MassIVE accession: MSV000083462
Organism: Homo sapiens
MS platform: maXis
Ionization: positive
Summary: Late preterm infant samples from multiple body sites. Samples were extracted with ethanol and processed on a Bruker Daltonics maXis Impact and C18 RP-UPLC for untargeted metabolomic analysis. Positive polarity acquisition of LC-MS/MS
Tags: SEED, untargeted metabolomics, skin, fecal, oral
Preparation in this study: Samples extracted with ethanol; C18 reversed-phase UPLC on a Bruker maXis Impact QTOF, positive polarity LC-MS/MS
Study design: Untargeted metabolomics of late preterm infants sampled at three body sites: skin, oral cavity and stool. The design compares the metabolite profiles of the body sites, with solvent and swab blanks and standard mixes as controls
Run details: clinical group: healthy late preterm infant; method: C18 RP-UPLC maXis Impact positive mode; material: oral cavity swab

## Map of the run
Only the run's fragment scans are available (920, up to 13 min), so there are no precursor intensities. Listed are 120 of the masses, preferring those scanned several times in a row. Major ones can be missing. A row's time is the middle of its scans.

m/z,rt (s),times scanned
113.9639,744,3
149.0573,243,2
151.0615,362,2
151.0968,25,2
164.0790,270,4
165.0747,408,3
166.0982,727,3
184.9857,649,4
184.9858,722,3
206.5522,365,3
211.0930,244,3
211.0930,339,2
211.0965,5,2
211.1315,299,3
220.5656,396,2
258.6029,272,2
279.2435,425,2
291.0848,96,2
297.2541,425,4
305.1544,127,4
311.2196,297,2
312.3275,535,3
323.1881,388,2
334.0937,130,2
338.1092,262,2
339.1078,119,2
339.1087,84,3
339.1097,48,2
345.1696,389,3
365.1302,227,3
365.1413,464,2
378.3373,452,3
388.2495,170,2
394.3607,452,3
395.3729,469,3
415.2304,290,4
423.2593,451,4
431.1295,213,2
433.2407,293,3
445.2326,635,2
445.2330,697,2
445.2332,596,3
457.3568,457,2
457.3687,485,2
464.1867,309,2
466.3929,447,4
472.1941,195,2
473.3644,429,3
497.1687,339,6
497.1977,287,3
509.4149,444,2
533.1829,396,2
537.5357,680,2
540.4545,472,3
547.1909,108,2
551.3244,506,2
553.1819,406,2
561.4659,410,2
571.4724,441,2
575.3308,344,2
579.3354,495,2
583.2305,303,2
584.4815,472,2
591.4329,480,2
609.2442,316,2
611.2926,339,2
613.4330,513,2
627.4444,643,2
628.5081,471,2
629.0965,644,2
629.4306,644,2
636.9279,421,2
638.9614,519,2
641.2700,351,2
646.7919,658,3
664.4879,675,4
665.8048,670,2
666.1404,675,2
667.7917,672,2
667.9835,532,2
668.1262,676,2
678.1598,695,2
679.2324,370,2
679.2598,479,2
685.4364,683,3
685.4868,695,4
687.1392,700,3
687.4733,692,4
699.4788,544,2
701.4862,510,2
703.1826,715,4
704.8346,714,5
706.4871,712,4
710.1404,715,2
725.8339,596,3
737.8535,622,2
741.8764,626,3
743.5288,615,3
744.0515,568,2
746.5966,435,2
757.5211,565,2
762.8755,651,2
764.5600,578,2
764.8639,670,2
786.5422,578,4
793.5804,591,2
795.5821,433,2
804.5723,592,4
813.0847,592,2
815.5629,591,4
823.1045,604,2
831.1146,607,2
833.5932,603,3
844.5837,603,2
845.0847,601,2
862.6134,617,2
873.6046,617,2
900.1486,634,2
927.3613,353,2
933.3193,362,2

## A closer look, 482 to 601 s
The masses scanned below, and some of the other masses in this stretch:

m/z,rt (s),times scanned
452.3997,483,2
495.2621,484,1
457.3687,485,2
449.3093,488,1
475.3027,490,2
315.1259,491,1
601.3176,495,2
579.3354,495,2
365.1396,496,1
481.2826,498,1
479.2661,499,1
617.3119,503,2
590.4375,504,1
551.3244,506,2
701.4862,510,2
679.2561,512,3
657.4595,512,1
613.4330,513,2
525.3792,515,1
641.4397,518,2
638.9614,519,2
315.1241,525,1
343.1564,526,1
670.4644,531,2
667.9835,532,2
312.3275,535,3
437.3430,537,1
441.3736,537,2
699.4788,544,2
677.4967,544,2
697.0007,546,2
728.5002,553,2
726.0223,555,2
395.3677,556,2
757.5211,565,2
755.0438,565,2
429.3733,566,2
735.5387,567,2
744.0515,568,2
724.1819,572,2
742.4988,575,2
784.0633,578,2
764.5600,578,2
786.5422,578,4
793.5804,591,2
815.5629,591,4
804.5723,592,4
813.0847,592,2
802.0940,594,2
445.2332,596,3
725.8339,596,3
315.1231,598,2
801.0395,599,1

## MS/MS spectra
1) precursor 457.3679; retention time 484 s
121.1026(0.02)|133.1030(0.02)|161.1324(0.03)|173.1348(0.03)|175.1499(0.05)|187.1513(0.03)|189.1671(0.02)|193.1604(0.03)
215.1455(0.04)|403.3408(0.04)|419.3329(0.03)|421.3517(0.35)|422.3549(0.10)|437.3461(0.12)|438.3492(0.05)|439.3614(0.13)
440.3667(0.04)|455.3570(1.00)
Losses from the precursor: H2O to 439.3614. Tentative formulas, best first: C30H49O3+, score 0.65. If C30H49O3+: fragment formulas: 439.3614 C30H47O2+, 421.3517 C30H45O+, 175.1499 C13H19+.

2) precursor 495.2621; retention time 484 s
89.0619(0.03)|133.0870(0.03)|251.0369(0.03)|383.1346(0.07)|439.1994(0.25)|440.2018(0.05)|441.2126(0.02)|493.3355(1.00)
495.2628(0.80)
Ion formula probably C30H40O4P+. A better scan would help confirm this.

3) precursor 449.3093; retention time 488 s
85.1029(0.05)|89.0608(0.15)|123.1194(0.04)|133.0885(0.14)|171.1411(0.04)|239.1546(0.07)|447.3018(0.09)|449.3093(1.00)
Small ions: 89.0608 C4H9O2+, 85.1029 C6H13+.

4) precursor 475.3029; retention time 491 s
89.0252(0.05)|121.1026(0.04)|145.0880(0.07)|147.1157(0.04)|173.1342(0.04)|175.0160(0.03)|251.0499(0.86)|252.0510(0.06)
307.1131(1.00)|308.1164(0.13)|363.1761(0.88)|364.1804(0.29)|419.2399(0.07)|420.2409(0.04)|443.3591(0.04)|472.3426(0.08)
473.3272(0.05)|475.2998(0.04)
Ion C28H44O4P+, likely [M+H]+ of C28H43O4P; structure open. Class: Organic phosphoric acids and derivatives.
Fragment ions: 475.2998 C28H44O4P+ precursor | 419.2399 C24H36O4P+ loss of C4H8 | 363.1761 C20H28O4P+ | 307.1131 C16H20O4P+

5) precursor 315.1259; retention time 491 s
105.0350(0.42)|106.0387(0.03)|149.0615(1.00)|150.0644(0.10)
Likely Diethylene glycol dibenzoate, O=C(OCCOCCOC(=O)c1ccccc1)c1ccccc1 or a close isomer (C18H18O5, [M+H]+).
Fragment ions: 149.0615 C9H9O2+ | 105.0350 C7H5O+
Candidates for C18H18O5 [M+H]+, with the chance of each: Diethylene glycol dibenzoate, O=C(OCCOCCOC(=O)c1ccccc1)c1ccccc1, p=0.45 | other, p=0.55

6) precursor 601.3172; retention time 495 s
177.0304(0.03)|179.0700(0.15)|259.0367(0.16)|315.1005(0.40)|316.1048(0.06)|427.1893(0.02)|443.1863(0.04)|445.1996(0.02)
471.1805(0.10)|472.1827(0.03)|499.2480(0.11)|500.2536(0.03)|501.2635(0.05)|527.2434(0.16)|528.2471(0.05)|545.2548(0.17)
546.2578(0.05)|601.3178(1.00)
Ion C28H51NaO10P+, likely [M+Na]+ of C28H51O10P; structure open. A better scan would help confirm this.
Fragment ions: 601.3178 C28H51NaO10P+ precursor | 545.2548 C24H43NaO10P+ loss of C4H8 | 527.2434 C24H41NaO9P+ loss of C4H10O | 471.1805 C20H33NaO9P+ | 427.1893 C19H33NaO7P+

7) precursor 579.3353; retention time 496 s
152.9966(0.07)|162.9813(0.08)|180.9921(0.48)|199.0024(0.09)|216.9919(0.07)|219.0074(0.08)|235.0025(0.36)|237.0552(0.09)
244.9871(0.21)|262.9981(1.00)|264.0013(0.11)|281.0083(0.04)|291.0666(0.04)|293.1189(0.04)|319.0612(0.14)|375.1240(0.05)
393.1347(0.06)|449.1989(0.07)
Appears at about the same time as scan 6, and together they fit one molecule, C28H51O10P, as [M+Na]+ there and [M+H]+ here. The ion is then C28H52O10P+.

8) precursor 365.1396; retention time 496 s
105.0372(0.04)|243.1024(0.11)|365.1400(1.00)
Ion C20H22NaO5+, likely [M+Na]+ of C20H22O5; structure open. A better scan would help confirm this.

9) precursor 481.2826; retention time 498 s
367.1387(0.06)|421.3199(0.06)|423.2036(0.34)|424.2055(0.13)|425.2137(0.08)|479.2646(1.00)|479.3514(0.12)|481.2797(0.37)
Ion formula probably C32H37N2O2+. A better scan would help confirm this.

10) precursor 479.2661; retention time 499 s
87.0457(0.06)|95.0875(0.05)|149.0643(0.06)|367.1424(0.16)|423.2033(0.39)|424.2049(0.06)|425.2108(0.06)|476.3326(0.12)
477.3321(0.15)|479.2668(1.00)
Losses from the precursor: C4H8 to 423.2033. Small ions: 95.0875 C7H11+, 87.0457 C4H7O2+.

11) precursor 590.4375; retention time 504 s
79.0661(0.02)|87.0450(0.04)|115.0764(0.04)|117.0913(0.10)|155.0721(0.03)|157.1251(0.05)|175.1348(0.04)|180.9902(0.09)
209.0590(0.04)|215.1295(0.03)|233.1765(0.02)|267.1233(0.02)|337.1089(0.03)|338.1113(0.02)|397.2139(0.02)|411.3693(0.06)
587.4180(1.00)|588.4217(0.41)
Tentative formulas, best first: C30H60N3O8+, score 0.16.

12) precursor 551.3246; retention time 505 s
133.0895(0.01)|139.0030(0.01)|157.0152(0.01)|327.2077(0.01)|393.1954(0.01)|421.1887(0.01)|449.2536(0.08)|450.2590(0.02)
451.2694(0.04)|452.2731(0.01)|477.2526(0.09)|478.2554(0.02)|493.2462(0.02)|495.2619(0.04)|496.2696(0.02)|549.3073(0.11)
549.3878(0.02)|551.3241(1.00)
Ion C33H44FN2O4+, likely [M+H]+ of C33H43FN2O4; structure open. A better scan would help confirm this.
Fragment ions: 551.3241 C33H44FN2O4+ precursor | 495.2619 C29H36FN2O4+ loss of C4H8 | 493.2462 C29H34FN2O4+ loss of C4H10 | 477.2526 C29H34FN2O3+ loss of C4H10O | 449.2536 C29H34FO3+ | 421.1887 C25H26FN2O3+ | 393.1954 C24H26FN2O2+
Candidates for C33H43FN2O4 [M+H]+, with the chance of each: Cc1nc2c(cc(C3CCC(C)(C)CC3)n2C)c(-c2cc(F)c3c(c2C)CCCO3)c1C(OC(C)(C)C)C(=O)O, p=0.27 | other, p=0.73

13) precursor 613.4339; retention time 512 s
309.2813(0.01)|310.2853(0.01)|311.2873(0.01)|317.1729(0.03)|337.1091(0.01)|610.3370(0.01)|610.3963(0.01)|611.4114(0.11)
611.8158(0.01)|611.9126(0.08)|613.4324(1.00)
Ion formula probably C32H62NaO9+. Another ion of the same compound would help confirm this.

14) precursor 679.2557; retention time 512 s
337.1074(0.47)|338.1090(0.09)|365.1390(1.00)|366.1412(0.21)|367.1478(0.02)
Tentative formulas, best first: C33H43O15+, score 0.12.

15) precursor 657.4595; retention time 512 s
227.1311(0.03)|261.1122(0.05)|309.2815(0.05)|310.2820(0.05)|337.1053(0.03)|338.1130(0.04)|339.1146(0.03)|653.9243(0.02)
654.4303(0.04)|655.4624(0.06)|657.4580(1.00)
Ion formula probably C34H66NaO10+. A better scan would help confirm this.

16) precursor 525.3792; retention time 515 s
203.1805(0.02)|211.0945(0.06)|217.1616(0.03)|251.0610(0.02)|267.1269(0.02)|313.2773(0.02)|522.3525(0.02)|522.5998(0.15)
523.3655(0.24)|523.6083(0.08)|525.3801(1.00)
Ion formula probably C28H54NaO7+. A better scan would help confirm this.

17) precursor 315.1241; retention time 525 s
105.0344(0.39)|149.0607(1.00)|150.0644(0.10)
Likely Diethylene glycol dibenzoate, O=C(OCCOCCOC(=O)c1ccccc1)c1ccccc1 or a close isomer (C18H18O5, [M+H]+).
Fragment ions: 149.0607 C9H9O2+ | 105.0344 C7H5O+
Candidates for C18H18O5 [M+H]+, with the chance of each: Diethylene glycol dibenzoate, O=C(OCCOCCOC(=O)c1ccccc1)c1ccccc1, p=0.45 | other, p=0.55

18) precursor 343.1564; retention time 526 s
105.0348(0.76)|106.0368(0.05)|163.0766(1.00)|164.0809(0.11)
[M+H]+ of C20H22O5; best candidate, uncertain: Di(propylene glycol) dibenzoate, CC(COCC(C)OC(=O)c1ccccc1)OC(=O)c1ccccc1. Class: Benzene and substituted derivatives.
Fragment ions: 163.0766 C10H11O2+ | 105.0348 C7H5O+
Candidates for C20H22O5 [M+H]+, with the chance of each: Di(propylene glycol) dibenzoate, CC(COCC(C)OC(=O)c1ccccc1)OC(=O)c1ccccc1, p=0.61 | 2-(2-benzoyloxypropoxy)propyl benzoate, CC(COC(=O)c1ccccc1)OCC(C)OC(=O)c1ccccc1, p=0.11 | 3-(3-benzoyloxypropoxy)propyl benzoate, O=C(OCCCOCCCOC(=O)c1ccccc1)c1ccccc1, p=0.10 | 2-(1-benzoyloxypropan-2-yloxy)propyl benzoate, CC(COC(=O)c1ccccc1)OC(C)COC(=O)c1ccccc1, p=0.09 | other, p=0.09

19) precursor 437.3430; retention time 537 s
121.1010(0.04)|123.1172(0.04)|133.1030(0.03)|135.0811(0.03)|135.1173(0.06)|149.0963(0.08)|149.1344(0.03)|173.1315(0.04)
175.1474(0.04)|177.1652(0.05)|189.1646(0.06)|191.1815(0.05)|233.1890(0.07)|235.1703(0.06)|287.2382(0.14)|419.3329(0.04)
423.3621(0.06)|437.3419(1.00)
The ion is C30H45O2+. Class: Prenol lipids. A better scan would help confirm this.
Fragment ions: 437.3419 C30H45O2+ precursor | 419.3329 C30H43O+ loss of H2O | 287.2382 C20H31O+ | 235.1703 C15H23O2+ | 233.1890 C16H25O+ | 191.1815 C14H23+ | 189.1646 C14H21+ | 177.1652 C13H21+ | 175.1474 C13H19+ | 173.1315 C13H17+ | 149.1344 C11H17+ | 149.0963 C10H13O+ | 135.1173 C10H15+ | 135.0811 C9H11O+ | 133.1030 C10H13+ | 123.1172 C9H15+ | 121.1010 C9H13+
Candidates for C30H44O2 [M+H]+, with the chance of each: CC1CCC2(C)CCC3(C)C(=CC(=O)C4C5(C)C=CC(=O)C(C)(C)C5CCC43C)C2C1C (in silico), p=0.05 | CC1(C)CCC2(C)CCC3(C)C(=CC(=O)C4C5(C)C=CC(=O)C(C)(C)C5CCC43C)C2C1 (in silico), p=0.05 | other, p=0.90

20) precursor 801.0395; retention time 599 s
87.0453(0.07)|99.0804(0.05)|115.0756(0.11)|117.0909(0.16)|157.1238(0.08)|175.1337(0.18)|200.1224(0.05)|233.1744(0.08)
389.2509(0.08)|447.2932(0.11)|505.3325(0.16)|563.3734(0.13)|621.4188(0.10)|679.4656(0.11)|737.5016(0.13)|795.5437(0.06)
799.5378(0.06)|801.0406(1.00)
Small ions: 87.0453 C4H7O2+.

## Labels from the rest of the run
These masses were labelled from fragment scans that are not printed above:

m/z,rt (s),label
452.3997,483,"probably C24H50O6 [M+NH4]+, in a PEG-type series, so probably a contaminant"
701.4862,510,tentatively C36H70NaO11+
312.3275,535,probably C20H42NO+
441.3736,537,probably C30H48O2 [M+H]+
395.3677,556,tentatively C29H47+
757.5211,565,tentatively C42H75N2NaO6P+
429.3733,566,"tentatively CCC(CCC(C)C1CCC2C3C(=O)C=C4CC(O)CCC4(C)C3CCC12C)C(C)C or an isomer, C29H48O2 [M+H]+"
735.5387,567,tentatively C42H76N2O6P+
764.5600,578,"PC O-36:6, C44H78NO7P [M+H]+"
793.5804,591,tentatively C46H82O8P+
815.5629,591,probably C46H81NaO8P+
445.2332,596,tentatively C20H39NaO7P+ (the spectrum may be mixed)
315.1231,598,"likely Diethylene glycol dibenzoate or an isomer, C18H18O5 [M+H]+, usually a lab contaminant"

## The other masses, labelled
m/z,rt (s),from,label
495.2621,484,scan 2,tentatively C30H40O4P+
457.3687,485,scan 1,unassigned
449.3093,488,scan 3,unassigned
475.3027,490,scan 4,probably C28H43O4P [M+H]+
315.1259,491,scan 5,"likely Diethylene glycol dibenzoate or an isomer, C18H18O5 [M+H]+, usually a lab contaminant"
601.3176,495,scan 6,probably C28H51O10P [M+Na]+
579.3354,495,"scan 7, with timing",probably [M+H]+ of the molecule that gives 601.3176 (C28H51O10P)
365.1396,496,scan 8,probably C20H22O5 [M+Na]+
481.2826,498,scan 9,tentatively C32H37N2O2+
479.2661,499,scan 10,unassigned
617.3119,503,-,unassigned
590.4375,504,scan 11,unassigned
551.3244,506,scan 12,probably C33H43FN2O4 [M+H]+
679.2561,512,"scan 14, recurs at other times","unassigned (perhaps background, or a peak's tail)"
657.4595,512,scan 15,tentatively C34H66NaO10+
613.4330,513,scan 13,tentatively C32H62NaO9+
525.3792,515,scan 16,tentatively C28H54NaO7+
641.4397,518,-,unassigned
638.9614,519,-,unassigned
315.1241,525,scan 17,"likely Diethylene glycol dibenzoate or an isomer, C18H18O5 [M+H]+, usually a lab contaminant"
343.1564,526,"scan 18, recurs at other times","tentatively Di(propylene glycol) dibenzoate, C20H22O5 [M+H]+, usually a lab contaminant (perhaps background, or a peak's tail)"
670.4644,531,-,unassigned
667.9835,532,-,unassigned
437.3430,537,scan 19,probably C30H45O2+
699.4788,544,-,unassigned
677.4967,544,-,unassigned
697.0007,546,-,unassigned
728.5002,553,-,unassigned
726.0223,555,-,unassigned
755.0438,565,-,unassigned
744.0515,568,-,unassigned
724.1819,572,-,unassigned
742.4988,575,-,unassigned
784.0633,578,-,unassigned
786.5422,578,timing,probably [M+Na]+ of the molecule that gives 764.5600 (PC O-36:6)
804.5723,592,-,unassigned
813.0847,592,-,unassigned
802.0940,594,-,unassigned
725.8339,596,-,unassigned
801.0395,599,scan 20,unassigned

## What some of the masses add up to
- At 495 s, 2 masses probably come from one molecule, C28H51O10P: 601.3176 [M+Na]+ and 579.3354 [M+H]+.
- At 578 s, 2 masses probably come from one molecule, PC O-36:6 (C44H78NO7P): 764.5600 [M+H]+ and 786.5422 [M+Na]+.